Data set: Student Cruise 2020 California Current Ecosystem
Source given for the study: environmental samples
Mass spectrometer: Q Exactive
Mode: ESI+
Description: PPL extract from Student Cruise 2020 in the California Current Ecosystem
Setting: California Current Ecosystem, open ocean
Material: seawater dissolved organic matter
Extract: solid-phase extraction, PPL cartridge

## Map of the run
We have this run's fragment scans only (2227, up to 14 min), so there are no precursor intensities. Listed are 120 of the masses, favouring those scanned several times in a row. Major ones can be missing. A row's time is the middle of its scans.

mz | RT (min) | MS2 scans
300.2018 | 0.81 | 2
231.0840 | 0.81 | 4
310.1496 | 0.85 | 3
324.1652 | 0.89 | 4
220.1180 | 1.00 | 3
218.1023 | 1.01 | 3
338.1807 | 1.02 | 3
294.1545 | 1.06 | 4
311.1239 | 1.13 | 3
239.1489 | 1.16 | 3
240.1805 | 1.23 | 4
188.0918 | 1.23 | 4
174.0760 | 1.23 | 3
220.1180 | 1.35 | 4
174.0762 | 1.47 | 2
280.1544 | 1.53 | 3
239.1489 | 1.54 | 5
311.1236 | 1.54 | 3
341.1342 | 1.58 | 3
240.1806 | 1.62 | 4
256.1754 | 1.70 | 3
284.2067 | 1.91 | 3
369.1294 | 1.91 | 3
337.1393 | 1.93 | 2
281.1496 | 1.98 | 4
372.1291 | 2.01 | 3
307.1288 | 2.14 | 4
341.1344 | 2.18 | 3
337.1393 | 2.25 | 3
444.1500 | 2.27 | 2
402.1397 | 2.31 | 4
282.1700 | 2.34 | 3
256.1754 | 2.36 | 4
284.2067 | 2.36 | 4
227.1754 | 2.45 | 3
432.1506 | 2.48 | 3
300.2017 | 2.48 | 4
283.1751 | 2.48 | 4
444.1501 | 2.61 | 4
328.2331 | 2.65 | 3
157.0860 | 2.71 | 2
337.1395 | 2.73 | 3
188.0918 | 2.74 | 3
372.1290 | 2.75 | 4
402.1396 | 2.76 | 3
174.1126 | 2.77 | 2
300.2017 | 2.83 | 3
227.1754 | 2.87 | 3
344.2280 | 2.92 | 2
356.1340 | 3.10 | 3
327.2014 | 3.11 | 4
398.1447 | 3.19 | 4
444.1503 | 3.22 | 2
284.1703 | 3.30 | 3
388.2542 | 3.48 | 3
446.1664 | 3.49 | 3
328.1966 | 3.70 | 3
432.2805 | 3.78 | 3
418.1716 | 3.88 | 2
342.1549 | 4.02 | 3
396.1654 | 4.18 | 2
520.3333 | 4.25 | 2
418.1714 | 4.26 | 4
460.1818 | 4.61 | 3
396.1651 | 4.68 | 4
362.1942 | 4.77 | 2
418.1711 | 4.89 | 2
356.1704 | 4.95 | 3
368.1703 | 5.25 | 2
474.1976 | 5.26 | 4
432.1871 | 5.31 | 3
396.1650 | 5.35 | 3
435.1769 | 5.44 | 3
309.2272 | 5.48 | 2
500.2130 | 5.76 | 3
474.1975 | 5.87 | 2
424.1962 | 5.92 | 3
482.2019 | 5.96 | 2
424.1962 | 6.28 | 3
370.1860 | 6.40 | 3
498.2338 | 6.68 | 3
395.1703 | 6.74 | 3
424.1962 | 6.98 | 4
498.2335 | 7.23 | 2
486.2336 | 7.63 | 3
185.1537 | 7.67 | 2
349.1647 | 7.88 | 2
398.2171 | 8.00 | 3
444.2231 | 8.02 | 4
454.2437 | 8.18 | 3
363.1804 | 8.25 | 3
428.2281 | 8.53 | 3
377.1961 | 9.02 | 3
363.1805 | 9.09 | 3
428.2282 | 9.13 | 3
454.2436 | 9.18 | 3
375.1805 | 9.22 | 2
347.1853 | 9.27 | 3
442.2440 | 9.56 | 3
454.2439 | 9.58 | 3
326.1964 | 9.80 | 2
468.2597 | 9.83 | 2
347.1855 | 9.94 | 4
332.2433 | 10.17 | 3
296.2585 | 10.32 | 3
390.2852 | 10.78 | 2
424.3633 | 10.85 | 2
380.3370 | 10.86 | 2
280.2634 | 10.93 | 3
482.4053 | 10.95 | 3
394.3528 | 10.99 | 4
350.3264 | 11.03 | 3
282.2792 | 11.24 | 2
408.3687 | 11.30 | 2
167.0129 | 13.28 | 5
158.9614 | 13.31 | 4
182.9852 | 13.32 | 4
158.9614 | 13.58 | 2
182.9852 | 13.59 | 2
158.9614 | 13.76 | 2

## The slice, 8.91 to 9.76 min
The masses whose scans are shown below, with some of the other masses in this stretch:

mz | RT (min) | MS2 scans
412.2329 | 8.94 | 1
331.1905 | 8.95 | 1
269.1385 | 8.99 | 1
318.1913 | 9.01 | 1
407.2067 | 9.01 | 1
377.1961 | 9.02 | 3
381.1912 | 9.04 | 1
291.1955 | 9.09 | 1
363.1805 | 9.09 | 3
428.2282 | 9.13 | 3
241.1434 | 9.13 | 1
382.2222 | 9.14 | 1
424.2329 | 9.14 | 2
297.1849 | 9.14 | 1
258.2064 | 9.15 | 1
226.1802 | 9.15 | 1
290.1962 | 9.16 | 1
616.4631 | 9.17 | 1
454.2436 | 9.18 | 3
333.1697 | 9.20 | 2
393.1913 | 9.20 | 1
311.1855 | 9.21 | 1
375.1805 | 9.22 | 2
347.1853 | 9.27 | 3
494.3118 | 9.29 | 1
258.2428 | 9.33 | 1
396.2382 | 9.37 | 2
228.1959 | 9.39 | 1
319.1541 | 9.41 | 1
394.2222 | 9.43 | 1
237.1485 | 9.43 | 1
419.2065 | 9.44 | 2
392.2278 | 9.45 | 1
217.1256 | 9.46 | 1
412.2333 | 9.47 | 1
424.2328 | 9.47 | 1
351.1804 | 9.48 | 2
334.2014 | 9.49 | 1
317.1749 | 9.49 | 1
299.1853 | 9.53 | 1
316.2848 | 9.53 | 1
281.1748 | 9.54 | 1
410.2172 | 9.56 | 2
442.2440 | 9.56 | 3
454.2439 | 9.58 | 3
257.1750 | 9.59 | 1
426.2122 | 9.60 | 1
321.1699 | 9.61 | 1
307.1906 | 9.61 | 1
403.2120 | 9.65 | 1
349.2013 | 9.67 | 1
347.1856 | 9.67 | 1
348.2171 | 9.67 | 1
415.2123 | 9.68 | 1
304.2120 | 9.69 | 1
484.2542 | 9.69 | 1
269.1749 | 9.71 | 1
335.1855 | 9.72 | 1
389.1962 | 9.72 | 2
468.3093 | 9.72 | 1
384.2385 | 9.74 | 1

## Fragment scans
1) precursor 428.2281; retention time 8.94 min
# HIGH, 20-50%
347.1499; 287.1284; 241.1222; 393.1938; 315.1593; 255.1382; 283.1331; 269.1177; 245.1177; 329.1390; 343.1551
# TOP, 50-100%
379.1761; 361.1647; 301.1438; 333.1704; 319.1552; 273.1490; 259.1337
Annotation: C21H34NO8+; most likely C21H30O8 as [M+NH4]+. No structure assigned. Confidence 0.98.
Peak assignments: m/z 379.1761 C20H27O7+ | m/z 347.1499 C19H23O6+ | m/z 343.1551 C20H23O5+ | m/z 333.1704 C19H25O5+ | m/z 329.1390 C19H21O5+ | m/z 319.1552 C18H23O5+ | m/z 301.1438 C18H21O4+ | m/z 283.1331 C18H19O3+

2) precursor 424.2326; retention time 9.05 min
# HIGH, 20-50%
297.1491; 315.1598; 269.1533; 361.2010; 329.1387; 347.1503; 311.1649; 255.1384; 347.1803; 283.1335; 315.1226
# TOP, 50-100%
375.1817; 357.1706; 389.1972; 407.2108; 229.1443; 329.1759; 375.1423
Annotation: C22H34NO7+; most likely C22H30O7 as [M+NH4]+. No structure assigned. Confidence 0.95.
Peak assignments: m/z 389.1972 C22H29O6+ (loss of H2O + NH3) | m/z 375.1817 C21H27O6+ | m/z 357.1706 C21H25O5+ | m/z 347.1503 C19H23O6+ | m/z 329.1759 C20H25O4+ | m/z 329.1387 C19H21O5+ | m/z 315.1598 C19H23O4+ | m/z 311.1649 C20H23O3+ | m/z 297.1491 C19H21O3+ | m/z 229.1443 C12H21O4+

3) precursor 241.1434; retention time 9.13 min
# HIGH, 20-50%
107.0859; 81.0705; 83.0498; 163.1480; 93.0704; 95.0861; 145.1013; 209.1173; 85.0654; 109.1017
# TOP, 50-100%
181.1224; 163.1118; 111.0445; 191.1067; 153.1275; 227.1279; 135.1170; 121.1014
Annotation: C13H21O4+; most likely C13H20O4 as [M+H]+. No structure assigned. Confidence 0.70.
Peak assignments: m/z 227.1279 C12H19O4+ (loss of CH2) | m/z 209.1173 C12H17O3+ (loss of CH4O) | m/z 191.1067 C12H15O2+ | m/z 181.1224 C11H17O2+ (loss of C2H4O2) | m/z 163.1480 C12H19+ (loss of CH2O4) | m/z 163.1118 C11H15O+ (loss of C2H6O3) | m/z 153.1275 C10H17O+ (loss of C3H4O3) | m/z 145.1013 C11H13+ | m/z 135.1170 C10H15+ | m/z 121.1014 C9H13+ | m/z 111.0445 C6H7O2+ | m/z 109.1017 C8H13+ | m/z 107.0859 C8H11+ | m/z 95.0861 C7H11+ | m/z 93.0704 C7H9+ | m/z 85.0654 C5H9O+ | m/z 83.0498 C5H7O+ | m/z 81.0705 C6H9+
Chance of each structure for C13H20O4 [M+H]+: 0.09 methyl 7-(3-hydroxy-5-oxocyclopenten-1-yl)heptanoate, COC(=O)CCCCCCC1=CC(O)CC1=O | 0.09 methyl 7-(2,5-dioxocyclopentyl)heptanoate, COC(=O)CCCCCCC1C(=O)CCC1=O | 0.04 methyl 7-(2-methyl-5-oxo-2H-furan-4-yl)heptanoate, COC(=O)CCCCCCC1=CC(C)OC1=O | 0.04 methyl 7-(4-hydroxy-5-oxocyclopenten-1-yl)heptanoate, COC(=O)CCCCCCC1=CCC(O)C1=O | 0.74 none of these

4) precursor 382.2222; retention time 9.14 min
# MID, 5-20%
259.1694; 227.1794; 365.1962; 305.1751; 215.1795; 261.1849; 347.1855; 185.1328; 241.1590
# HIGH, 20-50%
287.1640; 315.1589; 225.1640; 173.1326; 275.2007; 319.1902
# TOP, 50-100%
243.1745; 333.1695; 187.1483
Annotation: C20H32NO6+; most likely C20H28O6 as [M+NH4]+. No structure assigned. Confidence 0.99.
Peak assignments: m/z 365.1962 C20H29O6+ (loss of NH3) | m/z 305.1751 C18H25O4+ (loss of C2H7NO2) | m/z 259.1694 C17H23O2+ | m/z 243.1745 C17H23O+ | m/z 241.1590 C17H21O+ | m/z 227.1794 C17H23+ | m/z 225.1640 C17H21+ | m/z 215.1795 C16H23+ | m/z 187.1483 C14H19+ | m/z 185.1328 C14H17+ | m/z 173.1326 C13H17+

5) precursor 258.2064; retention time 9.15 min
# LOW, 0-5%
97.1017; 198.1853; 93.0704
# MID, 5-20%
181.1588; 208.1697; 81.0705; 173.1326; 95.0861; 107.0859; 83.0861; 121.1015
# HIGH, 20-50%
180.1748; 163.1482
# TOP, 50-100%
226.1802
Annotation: C14H28NO3+; most likely C14H27NO3 as [M+H]+. No structure assigned. Confidence 0.99. Class: Fatty Acyls.
Peak assignments: m/z 226.1802 C13H24NO2+ (loss of CH4O) | m/z 208.1697 C13H22NO+ | m/z 181.1588 C12H21O+ (loss of C2H7NO2) | m/z 180.1748 C12H22N+ (loss of C2H6O3) | m/z 173.1326 C13H17+ | m/z 163.1482 C12H19+ | m/z 121.1015 C9H13+ | m/z 107.0859 C8H11+ | m/z 97.1017 C7H13+ | m/z 95.0861 C7H11+ | m/z 83.0861 C6H11+ | m/z 81.0705 C6H9+
Chance of each structure for C14H27NO3 [M+H]+: 0.09 COC(=O)CCCCCCCCCCCC(N)=O (in silico) | 0.03 14-amino-14-oxotetradecanoic acid, NC(=O)CCCCCCCCCCCCC(=O)O (in silico) | 0.88 none of these

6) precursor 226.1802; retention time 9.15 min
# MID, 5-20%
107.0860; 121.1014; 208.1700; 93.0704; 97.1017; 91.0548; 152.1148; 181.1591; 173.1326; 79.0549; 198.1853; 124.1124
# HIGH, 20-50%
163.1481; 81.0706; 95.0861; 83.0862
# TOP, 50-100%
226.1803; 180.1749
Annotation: Ion formula C13H24NO2+; adduct and structure open. Confidence 1.00.
Peak assignments: m/z 226.1803 precursor | m/z 208.1700 C13H22NO+ (loss of H2O) | m/z 198.1853 C12H24NO+ (loss of CO) | m/z 181.1591 C12H21O+ (loss of CH3NO) | m/z 180.1749 C12H22N+ (loss of CH2O2) | m/z 173.1326 C13H17+ (loss of 2 H2O + NH3) | m/z 163.1481 C12H19+ (loss of CH5NO2) | m/z 124.1124 C8H14N+ | m/z 121.1014 C9H13+ | m/z 107.0860 C8H11+ | m/z 97.1017 C7H13+ | m/z 95.0861 C7H11+ | m/z 93.0704 C7H9+ | m/z 91.0548 C7H7+ | m/z 83.0862 C6H11+ | m/z 81.0706 C6H9+ | m/z 79.0549 C6H7+
Chance of each structure: 0.09 13-amino-13-oxotridecanoic acid, NC(=O)CCCCCCCCCCCC(=O)O as [M+H-H2O]+ (in silico) | 0.03 azacyclotetradecane-2,14-dione, O=C1CCCCCCCCCCCC(=O)N1 as [M+H]+ | 0.03 12-(methylamino)-12-oxododecanoic acid, CNC(=O)CCCCCCCCCCC(=O)O as [M+H-H2O]+ | 0.85 none of these

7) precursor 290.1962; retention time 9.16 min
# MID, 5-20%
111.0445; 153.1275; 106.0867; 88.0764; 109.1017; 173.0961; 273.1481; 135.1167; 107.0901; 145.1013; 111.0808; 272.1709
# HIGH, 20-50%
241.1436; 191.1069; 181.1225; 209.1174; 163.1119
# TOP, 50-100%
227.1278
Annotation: C14H28NO5+; most likely C14H24O5 as [M+NH4]+. No structure assigned. Confidence 0.98.
Peak assignments: m/z 241.1436 C13H21O4+ | m/z 227.1278 C12H19O4+ | m/z 209.1174 C12H17O3+ | m/z 191.1069 C12H15O2+ | m/z 181.1225 C11H17O2+ | m/z 173.0961 C12H13O+ | m/z 163.1119 C11H15O+ | m/z 153.1275 C10H17O+ | m/z 145.1013 C11H13+ | m/z 135.1167 C10H15+ | m/z 111.0808 C7H11O+ | m/z 111.0445 C6H7O2+ | m/z 109.1017 C8H13+

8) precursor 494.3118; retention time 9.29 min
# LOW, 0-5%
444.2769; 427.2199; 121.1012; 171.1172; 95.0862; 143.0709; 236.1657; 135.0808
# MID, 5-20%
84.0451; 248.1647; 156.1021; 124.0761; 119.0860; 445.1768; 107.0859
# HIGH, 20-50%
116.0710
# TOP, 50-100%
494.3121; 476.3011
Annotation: Ion formula C27H44NO7+; adduct and structure open. Confidence 1.00.
Peak assignments: m/z 494.3121 precursor | m/z 476.3011 C27H42NO6+ (loss of H2O) | m/z 444.2769 C26H38NO5+ | m/z 248.1647 C15H22NO2+ | m/z 236.1657 C14H22NO2+ | m/z 171.1172 C13H15+ | m/z 156.1021 C8H14NO2+ | m/z 143.0709 C7H11O3+ | m/z 135.0808 C9H11O+ | m/z 124.0761 C7H10NO+ | m/z 121.1012 C9H13+ | m/z 119.0860 C9H11+ | m/z 116.0710 C5H10NO2+ | m/z 107.0859 C8H11+ | m/z 95.0862 C7H11+ | m/z 84.0451 C4H6NO+

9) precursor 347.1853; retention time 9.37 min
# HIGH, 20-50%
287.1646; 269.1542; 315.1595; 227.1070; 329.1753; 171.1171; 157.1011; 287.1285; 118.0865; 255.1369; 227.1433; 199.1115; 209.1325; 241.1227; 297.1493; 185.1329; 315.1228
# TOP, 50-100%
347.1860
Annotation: Ion formula C20H27O5+; adduct and structure open. Confidence 1.00.
Peak assignments: m/z 347.1860 precursor | m/z 329.1753 C20H25O4+ (loss of H2O) | m/z 315.1595 C19H23O4+ (loss of CH4O) | m/z 297.1493 C19H21O3+ | m/z 287.1646 C18H23O3+ (loss of C2H4O2) | m/z 287.1285 C17H19O4+ (loss of C3H8O) | m/z 269.1542 C18H21O2+ (loss of C2H6O3) | m/z 241.1227 C16H17O2+ | m/z 227.1433 C16H19O+ | m/z 227.1070 C15H15O2+ | m/z 209.1325 C16H17+ | m/z 185.1329 C14H17+ | m/z 171.1171 C13H15+ | m/z 157.1011 C12H13+

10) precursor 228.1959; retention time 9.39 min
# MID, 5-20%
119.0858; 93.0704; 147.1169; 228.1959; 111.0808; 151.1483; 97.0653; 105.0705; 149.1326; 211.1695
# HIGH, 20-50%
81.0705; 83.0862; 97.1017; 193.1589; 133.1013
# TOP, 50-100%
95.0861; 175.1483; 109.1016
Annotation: Ion formula C13H26NO2+; adduct and structure open. Confidence 1.00. Class: Fatty Acyls.
Peak assignments: m/z 228.1959 precursor | m/z 211.1695 C13H23O2+ (loss of NH3) | m/z 193.1589 C13H21O+ (loss of H2O + NH3) | m/z 175.1483 C13H19+ (loss of 2 H2O + NH3) | m/z 151.1483 C11H19+ (loss of C2H7NO2) | m/z 149.1326 C11H17+ | m/z 147.1169 C11H15+ | m/z 133.1013 C10H13+ | m/z 119.0858 C9H11+ | m/z 111.0808 C7H11O+ | m/z 109.1016 C8H13+ | m/z 105.0705 C8H9+ | m/z 97.1017 C7H13+ | m/z 97.0653 C6H9O+ | m/z 95.0861 C7H11+ | m/z 93.0704 C7H9+ | m/z 83.0862 C6H11+ | m/z 81.0705 C6H9+

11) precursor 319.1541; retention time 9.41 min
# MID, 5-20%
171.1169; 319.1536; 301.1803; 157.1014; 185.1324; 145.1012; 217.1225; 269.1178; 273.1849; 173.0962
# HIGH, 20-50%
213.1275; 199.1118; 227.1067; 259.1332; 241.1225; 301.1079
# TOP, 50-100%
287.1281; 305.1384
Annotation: Ion formula C18H23O5+; adduct and structure open. Confidence 1.00.
Peak assignments: m/z 319.1536 precursor | m/z 287.1281 C17H19O4+ (loss of CH4O) | m/z 269.1178 C17H17O3+ | m/z 259.1332 C16H19O3+ (loss of C2H4O2) | m/z 241.1225 C16H17O2+ (loss of C2H6O3) | m/z 227.1067 C15H15O2+ (loss of C3H8O3) | m/z 217.1225 C14H17O2+ | m/z 213.1275 C15H17O+ | m/z 199.1118 C14H15O+ | m/z 185.1324 C14H17+ | m/z 173.0962 C12H13O+ | m/z 171.1169 C13H15+ | m/z 157.1014 C12H13+ | m/z 145.1012 C11H13+

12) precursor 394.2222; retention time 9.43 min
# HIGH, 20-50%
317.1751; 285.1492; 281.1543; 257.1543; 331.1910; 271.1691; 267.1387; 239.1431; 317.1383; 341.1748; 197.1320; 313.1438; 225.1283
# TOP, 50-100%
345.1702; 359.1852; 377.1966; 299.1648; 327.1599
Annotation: C21H32NO6+; most likely C21H28O6 as [M+NH4]+. No structure assigned. Confidence 0.98.
Peak assignments: m/z 377.1966 C21H29O6+ (loss of NH3) | m/z 345.1702 C20H25O5+ | m/z 331.1910 C20H27O4+ (loss of CH5NO2) | m/z 327.1599 C20H23O4+ | m/z 317.1751 C19H25O4+ (loss of C2H7NO2) | m/z 313.1438 C19H21O4+ | m/z 299.1648 C19H23O3+ | m/z 285.1492 C18H21O3+ | m/z 281.1543 C19H21O2+ | m/z 267.1387 C18H19O2+ | m/z 257.1543 C17H21O2+

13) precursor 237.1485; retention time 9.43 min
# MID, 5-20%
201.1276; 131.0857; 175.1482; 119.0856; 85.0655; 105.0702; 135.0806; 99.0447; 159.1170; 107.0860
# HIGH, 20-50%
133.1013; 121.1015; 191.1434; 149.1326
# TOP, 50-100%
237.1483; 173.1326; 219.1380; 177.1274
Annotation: Ion formula C14H21O3+; adduct and structure open. Confidence 1.00.
Peak assignments: m/z 237.1483 precursor | m/z 219.1380 C14H19O2+ (loss of H2O) | m/z 201.1276 C14H17O+ (loss of 2 H2O) | m/z 191.1434 C13H19O+ (loss of CH2O2) | m/z 177.1274 C12H17O+ (loss of C2H4O2) | m/z 175.1482 C13H19+ (loss of CH2O3) | m/z 173.1326 C13H17+ (loss of CH2O2 + H2O) | m/z 159.1170 C12H15+ (loss of C2H6O3) | m/z 149.1326 C11H17+ (loss of C3H4O3) | m/z 135.0806 C9H11O+ | m/z 133.1013 C10H13+ | m/z 131.0857 C10H11+ | m/z 121.1015 C9H13+ | m/z 119.0856 C9H11+ | m/z 107.0860 C8H11+ | m/z 105.0702 C8H9+ | m/z 99.0447 C5H7O2+ | m/z 85.0655 C5H9O+

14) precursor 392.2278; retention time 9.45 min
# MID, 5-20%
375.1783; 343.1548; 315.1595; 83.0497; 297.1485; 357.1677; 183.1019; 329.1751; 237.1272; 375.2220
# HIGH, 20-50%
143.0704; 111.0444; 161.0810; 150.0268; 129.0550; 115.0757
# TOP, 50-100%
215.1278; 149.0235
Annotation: C18H34NO8+; most likely C18H30O8 as [M+NH4]+. No structure assigned. Confidence 0.98.
Peak assignments: m/z 215.1278 C11H19O4+ | m/z 183.1019 C10H15O3+ | m/z 161.0810 C7H13O4+ | m/z 149.0235 C8H5O3+ | m/z 143.0704 C7H11O3+ | m/z 129.0550 C6H9O3+ | m/z 115.0757 C6H11O2+ | m/z 111.0444 C6H7O2+ | m/z 83.0497 C5H7O+

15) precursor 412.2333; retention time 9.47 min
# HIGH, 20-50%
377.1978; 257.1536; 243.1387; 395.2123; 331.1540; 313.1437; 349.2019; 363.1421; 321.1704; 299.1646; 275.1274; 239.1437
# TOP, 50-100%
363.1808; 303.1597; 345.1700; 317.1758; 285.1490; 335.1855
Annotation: C21H34NO7+; most likely C21H30O7 as [M+NH4]+. No structure assigned. Confidence 0.96.
Peak assignments: m/z 377.1978 C21H29O6+ (loss of H2O + NH3) | m/z 363.1808 C20H27O6+ | m/z 349.2019 C20H29O5+ (loss of CH5NO2) | m/z 321.1704 C18H25O5+ (loss of C3H9NO2) | m/z 317.1758 C19H25O4+ | m/z 313.1437 C19H21O4+ | m/z 303.1597 C18H23O4+ | m/z 299.1646 C19H23O3+ | m/z 285.1490 C18H21O3+

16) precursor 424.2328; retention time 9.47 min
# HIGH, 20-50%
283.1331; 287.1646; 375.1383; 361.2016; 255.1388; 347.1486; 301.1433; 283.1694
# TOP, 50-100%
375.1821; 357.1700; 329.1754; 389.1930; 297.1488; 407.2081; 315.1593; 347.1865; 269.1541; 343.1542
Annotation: C22H34NO7+; most likely C22H30O7 as [M+NH4]+. No structure assigned. Confidence 0.92.
Peak assignments: m/z 407.2081 C22H31O7+ (loss of NH3) | m/z 375.1821 C21H27O6+ | m/z 361.2016 C21H29O5+ (loss of CH5NO2) | m/z 347.1865 C20H27O5+ (loss of C2H7NO2) | m/z 329.1754 C20H25O4+ | m/z 297.1488 C19H21O3+ | m/z 287.1646 C18H23O3+ | m/z 283.1694 C19H23O2+

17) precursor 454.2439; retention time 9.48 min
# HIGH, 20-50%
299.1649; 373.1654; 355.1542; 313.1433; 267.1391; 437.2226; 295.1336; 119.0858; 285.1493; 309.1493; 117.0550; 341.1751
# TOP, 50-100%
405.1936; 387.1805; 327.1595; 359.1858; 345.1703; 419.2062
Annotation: C23H36NO8+; most likely C23H32O8 as [M+NH4]+. No structure assigned. Confidence 0.98.
Peak assignments: m/z 405.1936 C22H29O7+ | m/z 373.1654 C21H25O6+ | m/z 359.1858 C21H27O5+ | m/z 345.1703 C20H25O5+ | m/z 341.1751 C21H25O4+ | m/z 327.1595 C20H23O4+ | m/z 309.1493 C20H21O3+ | m/z 119.0858 C9H11+ | m/z 117.0550 C5H9O3+

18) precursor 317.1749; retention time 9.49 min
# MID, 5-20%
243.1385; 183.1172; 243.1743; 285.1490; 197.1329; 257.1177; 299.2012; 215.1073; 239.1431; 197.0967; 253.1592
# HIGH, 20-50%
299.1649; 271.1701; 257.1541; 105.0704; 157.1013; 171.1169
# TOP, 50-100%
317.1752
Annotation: Ion formula C19H25O4+; adduct and structure open. Confidence 1.00.
Peak assignments: m/z 317.1752 precursor | m/z 299.1649 C19H23O3+ (loss of H2O) | m/z 285.1490 C18H21O3+ (loss of CH4O) | m/z 271.1701 C18H23O2+ (loss of CH2O2) | m/z 257.1541 C17H21O2+ (loss of C2H4O2) | m/z 257.1177 C16H17O3+ (loss of C3H8O) | m/z 253.1592 C18H21O+ (loss of CH2O2 + H2O) | m/z 243.1385 C16H19O2+ (loss of C3H6O2) | m/z 239.1431 C17H19O+ (loss of C2H6O3) | m/z 215.1073 C14H15O2+ | m/z 197.1329 C15H17+ | m/z 197.0967 C14H13O+ | m/z 183.1172 C14H15+ | m/z 171.1169 C13H15+ | m/z 157.1013 C12H13+ | m/z 105.0704 C8H9+

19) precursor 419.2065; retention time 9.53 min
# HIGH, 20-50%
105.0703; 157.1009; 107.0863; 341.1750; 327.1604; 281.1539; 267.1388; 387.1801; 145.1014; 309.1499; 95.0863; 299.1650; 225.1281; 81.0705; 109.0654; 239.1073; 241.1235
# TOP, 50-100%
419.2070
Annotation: Ion formula C23H31O7+; adduct and structure open. Confidence 0.99.
Peak assignments: m/z 419.2070 precursor | m/z 327.1604 C20H23O4+ (loss of C3H8O3) | m/z 309.1499 C20H21O3+ | m/z 299.1650 C19H23O3+ | m/z 281.1539 C19H21O2+ | m/z 267.1388 C18H19O2+ | m/z 241.1235 C16H17O2+ | m/z 239.1073 C16H15O2+ | m/z 225.1281 C16H17O+ | m/z 157.1009 C12H13+ | m/z 145.1014 C11H13+ | m/z 109.0654 C7H9O+ | m/z 107.0863 C8H11+ | m/z 105.0703 C8H9+ | m/z 95.0863 C7H11+ | m/z 81.0705 C6H9+

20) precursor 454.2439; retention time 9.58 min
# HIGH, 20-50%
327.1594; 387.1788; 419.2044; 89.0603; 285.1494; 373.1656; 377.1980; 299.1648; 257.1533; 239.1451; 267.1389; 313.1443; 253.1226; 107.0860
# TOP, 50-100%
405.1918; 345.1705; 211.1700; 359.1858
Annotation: C23H36NO8+; most likely C23H32O8 as [M+NH4]+. No structure assigned. Confidence 0.96.
Peak assignments: m/z 405.1918 C22H29O7+ | m/z 377.1980 C21H29O6+ (loss of C2H7NO2) | m/z 373.1656 C21H25O6+ | m/z 359.1858 C21H27O5+ | m/z 345.1705 C20H25O5+ | m/z 211.1700 C13H23O2+ | m/z 107.0860 C8H11+ | m/z 89.0603 C4H9O2+

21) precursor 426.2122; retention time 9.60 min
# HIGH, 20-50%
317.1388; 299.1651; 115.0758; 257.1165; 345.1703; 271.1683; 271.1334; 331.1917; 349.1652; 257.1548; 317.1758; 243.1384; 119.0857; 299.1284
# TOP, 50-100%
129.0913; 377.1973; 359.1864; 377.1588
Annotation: C21H32NO8+; most likely C21H28O8 as [M+NH4]+. No structure assigned. Confidence 0.93.
Peak assignments: m/z 349.1652 C19H25O6+ (loss of C2H7NO2) | m/z 345.1703 C20H25O5+ | m/z 331.1917 C20H27O4+ (loss of CH5NO4) | m/z 317.1758 C19H25O4+ | m/z 317.1388 C18H21O5+ | m/z 299.1651 C19H23O3+ | m/z 299.1284 C18H19O4+ | m/z 257.1548 C17H21O2+ | m/z 243.1384 C16H19O2+ | m/z 129.0913 C7H13O2+ | m/z 119.0857 C9H11+ | m/z 115.0758 C6H11O2+

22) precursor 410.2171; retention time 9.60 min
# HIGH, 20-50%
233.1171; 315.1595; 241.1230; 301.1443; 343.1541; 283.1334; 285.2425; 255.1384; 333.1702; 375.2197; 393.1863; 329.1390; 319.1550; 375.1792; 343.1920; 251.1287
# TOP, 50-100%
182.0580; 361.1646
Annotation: C21H32NO7+; most likely C21H28O7 as [M+NH4]+. No structure assigned. Confidence 0.92.
Peak assignments: m/z 333.1702 C19H25O5+ (loss of C2H7NO2) | m/z 329.1390 C19H21O5+ | m/z 319.1550 C18H23O5+ (loss of C3H9NO2) | m/z 315.1595 C19H23O4+ | m/z 301.1443 C18H21O4+ | m/z 283.1334 C18H19O3+ | m/z 251.1287 C14H19O4+ | m/z 182.0580 C9H10O4+•

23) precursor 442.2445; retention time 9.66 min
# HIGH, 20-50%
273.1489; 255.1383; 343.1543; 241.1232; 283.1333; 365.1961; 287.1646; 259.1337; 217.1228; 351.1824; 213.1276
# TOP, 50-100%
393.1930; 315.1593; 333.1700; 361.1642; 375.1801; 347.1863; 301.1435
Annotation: C22H36NO8+; most likely C22H32O8 as [M+NH4]+. No structure assigned. Confidence 0.98.
Peak assignments: m/z 393.1930 C21H29O7+ | m/z 351.1824 C19H27O6+ (loss of C3H9NO2) | m/z 347.1863 C20H27O5+ | m/z 343.1543 C20H23O5+ | m/z 241.1232 C16H17O2+ | m/z 217.1228 C14H17O2+ | m/z 213.1276 C15H17O+

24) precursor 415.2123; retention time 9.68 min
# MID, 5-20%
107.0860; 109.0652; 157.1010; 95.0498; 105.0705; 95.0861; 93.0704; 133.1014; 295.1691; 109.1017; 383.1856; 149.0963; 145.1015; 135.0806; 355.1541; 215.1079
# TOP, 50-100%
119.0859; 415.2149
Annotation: Tentative composition C24H31O6+. Confidence 0.81.
Peak assignments: m/z 415.2149 precursor | m/z 215.1079 C14H15O2+ | m/z 157.1010 C12H13+ | m/z 149.0963 C10H13O+ | m/z 145.1015 C11H13+ | m/z 135.0806 C9H11O+ | m/z 133.1014 C10H13+ | m/z 119.0859 C9H11+ | m/z 109.1017 C8H13+ | m/z 109.0652 C7H9O+ | m/z 107.0860 C8H11+ | m/z 105.0705 C8H9+ | m/z 95.0861 C7H11+ | m/z 95.0498 C6H7O+ | m/z 93.0704 C7H9+

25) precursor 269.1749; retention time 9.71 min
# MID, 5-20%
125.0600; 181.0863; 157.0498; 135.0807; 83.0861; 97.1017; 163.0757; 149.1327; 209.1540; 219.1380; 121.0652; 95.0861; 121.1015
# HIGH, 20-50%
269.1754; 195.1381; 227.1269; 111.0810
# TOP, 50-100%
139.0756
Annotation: Ion formula C15H25O4+; adduct and structure open. Confidence 0.99.
Peak assignments: m/z 269.1754 precursor | m/z 219.1380 C14H19O2+ | m/z 209.1540 C13H21O2+ (loss of C2H4O2) | m/z 195.1381 C12H19O2+ (loss of C3H6O2) | m/z 181.0863 C10H13O3+ (loss of C5H12O) | m/z 157.0498 C7H9O4+ | m/z 149.1327 C11H17+ | m/z 139.0756 C8H11O2+ | m/z 135.0807 C9H11O+ | m/z 125.0600 C7H9O2+ | m/z 121.1015 C9H13+ | m/z 121.0652 C8H9O+ | m/z 111.0810 C7H11O+ | m/z 97.1017 C7H13+ | m/z 95.0861 C7H11+ | m/z 83.0861 C6H11+

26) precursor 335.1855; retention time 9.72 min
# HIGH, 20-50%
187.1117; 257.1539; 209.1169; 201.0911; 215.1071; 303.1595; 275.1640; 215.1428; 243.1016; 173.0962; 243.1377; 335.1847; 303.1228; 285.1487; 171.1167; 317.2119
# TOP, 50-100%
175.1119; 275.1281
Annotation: Ion formula C19H27O5+; adduct and structure open. Confidence 0.99.
Peak assignments: m/z 335.1847 precursor | m/z 303.1595 C18H23O4+ (loss of CH4O) | m/z 285.1487 C18H21O3+ | m/z 275.1281 C16H19O4+ (loss of C3H8O) | m/z 257.1539 C17H21O2+ (loss of C2H6O3) | m/z 215.1071 C14H15O2+ | m/z 201.0911 C13H13O2+ | m/z 187.1117 C13H15O+ | m/z 175.1119 C12H15O+ | m/z 173.0962 C12H13O+ | m/z 171.1167 C13H15+

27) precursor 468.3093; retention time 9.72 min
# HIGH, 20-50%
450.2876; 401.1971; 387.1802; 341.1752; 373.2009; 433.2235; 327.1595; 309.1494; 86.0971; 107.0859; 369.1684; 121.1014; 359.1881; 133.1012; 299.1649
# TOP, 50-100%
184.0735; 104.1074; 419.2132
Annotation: lysophosphatidylcholine; LPC 14:0; C22H46NO7P; [M+H]+.
Peak assignments: m/z 184.0735 C5H15NO4P+ | m/z 133.1012 C10H13+ | m/z 121.1014 C9H13+ | m/z 107.0859 C8H11+ | m/z 104.1074 C5H14NO+ | m/z 86.0971 C5H12N+

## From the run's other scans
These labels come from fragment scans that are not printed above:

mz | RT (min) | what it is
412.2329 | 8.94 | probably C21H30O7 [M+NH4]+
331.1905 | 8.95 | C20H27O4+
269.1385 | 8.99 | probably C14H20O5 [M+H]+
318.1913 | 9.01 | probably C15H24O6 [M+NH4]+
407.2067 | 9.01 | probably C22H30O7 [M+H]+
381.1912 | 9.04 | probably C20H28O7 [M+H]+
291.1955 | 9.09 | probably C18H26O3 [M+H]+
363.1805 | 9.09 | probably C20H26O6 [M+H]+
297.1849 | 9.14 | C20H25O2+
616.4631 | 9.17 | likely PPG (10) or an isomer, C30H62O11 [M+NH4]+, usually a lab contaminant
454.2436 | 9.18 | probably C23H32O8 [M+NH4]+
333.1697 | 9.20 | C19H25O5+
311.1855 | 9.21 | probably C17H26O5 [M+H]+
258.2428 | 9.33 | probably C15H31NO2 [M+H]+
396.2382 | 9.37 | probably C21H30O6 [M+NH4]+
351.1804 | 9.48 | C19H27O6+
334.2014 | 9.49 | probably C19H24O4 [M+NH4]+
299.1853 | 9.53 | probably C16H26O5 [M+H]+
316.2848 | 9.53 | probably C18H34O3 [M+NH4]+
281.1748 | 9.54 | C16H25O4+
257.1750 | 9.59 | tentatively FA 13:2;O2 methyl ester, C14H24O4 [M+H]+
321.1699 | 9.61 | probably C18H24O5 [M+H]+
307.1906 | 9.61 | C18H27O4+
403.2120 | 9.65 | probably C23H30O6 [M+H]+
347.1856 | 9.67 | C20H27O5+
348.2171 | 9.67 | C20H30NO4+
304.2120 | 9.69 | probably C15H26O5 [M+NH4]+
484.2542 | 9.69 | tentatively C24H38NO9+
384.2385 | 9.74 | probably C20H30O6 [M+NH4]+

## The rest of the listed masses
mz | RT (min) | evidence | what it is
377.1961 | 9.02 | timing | probably [M+H-H2O]+ of the molecule that gives 412.2329 (C21H30O7)
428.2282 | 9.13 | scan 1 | probably C21H30O8 [M+NH4]+
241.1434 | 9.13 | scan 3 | probably C13H20O4 [M+H]+
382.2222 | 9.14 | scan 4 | probably C20H28O6 [M+NH4]+
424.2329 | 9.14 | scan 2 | probably C22H30O7 [M+NH4]+
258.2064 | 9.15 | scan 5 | probably C14H27NO3 [M+H]+
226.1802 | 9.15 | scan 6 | C13H24NO2+
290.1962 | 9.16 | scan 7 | probably C14H24O5 [M+NH4]+
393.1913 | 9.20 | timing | probably [M+H-H2O]+ of the molecule that gives 428.2282 (C21H30O8)
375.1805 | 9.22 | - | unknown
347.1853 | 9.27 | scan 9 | C20H27O5+
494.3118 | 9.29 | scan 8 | C27H44NO7+
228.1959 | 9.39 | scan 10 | C13H26NO2+
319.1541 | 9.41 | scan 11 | C18H23O5+
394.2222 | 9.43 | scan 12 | probably C21H28O6 [M+NH4]+
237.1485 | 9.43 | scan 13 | C14H21O3+
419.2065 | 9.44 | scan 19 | C23H31O7+
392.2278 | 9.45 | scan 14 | probably C18H30O8 [M+NH4]+
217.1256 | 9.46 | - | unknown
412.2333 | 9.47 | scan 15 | probably C21H30O7 [M+NH4]+
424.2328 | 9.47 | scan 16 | probably C22H30O7 [M+NH4]+
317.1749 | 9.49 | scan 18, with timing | probably [M+H]+ of the molecule that gives 334.2014 (C19H24O4)
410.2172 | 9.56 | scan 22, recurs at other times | probably C21H28O7 [M+NH4]+ (perhaps background, or a peak's tail)
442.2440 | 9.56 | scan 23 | probably C22H32O8 [M+NH4]+
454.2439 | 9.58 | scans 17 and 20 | probably C23H32O8 [M+NH4]+
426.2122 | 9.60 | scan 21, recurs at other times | probably C21H28O8 [M+NH4]+ (perhaps background, or a peak's tail)
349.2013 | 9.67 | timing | probably [M+H-H2O]+ of the molecule that gives 384.2385 (C20H30O6)
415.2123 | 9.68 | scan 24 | tentatively C24H31O6+
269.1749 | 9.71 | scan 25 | C15H25O4+
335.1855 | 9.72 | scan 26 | C19H27O5+
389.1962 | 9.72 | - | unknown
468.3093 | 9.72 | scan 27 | LPC 14:0, C22H46NO7P [M+H]+

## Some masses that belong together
- At 8.94 min, 2 masses probably come from one molecule, C21H30O7: 412.2329 [M+NH4]+ and 377.1961 [M+H-H2O]+.
- At 9.13 min, 2 masses probably come from one molecule, C21H30O8: 428.2282 [M+NH4]+ and 393.1913 [M+H-H2O]+.
- At 9.49 min, 2 masses probably come from one molecule, C19H24O4: 334.2014 [M+NH4]+ and 317.1749 [M+H]+.
- At 9.74 min, 2 masses probably come from one molecule, C20H30O6: 384.2385 [M+NH4]+ and 349.2013 [M+H-H2O]+.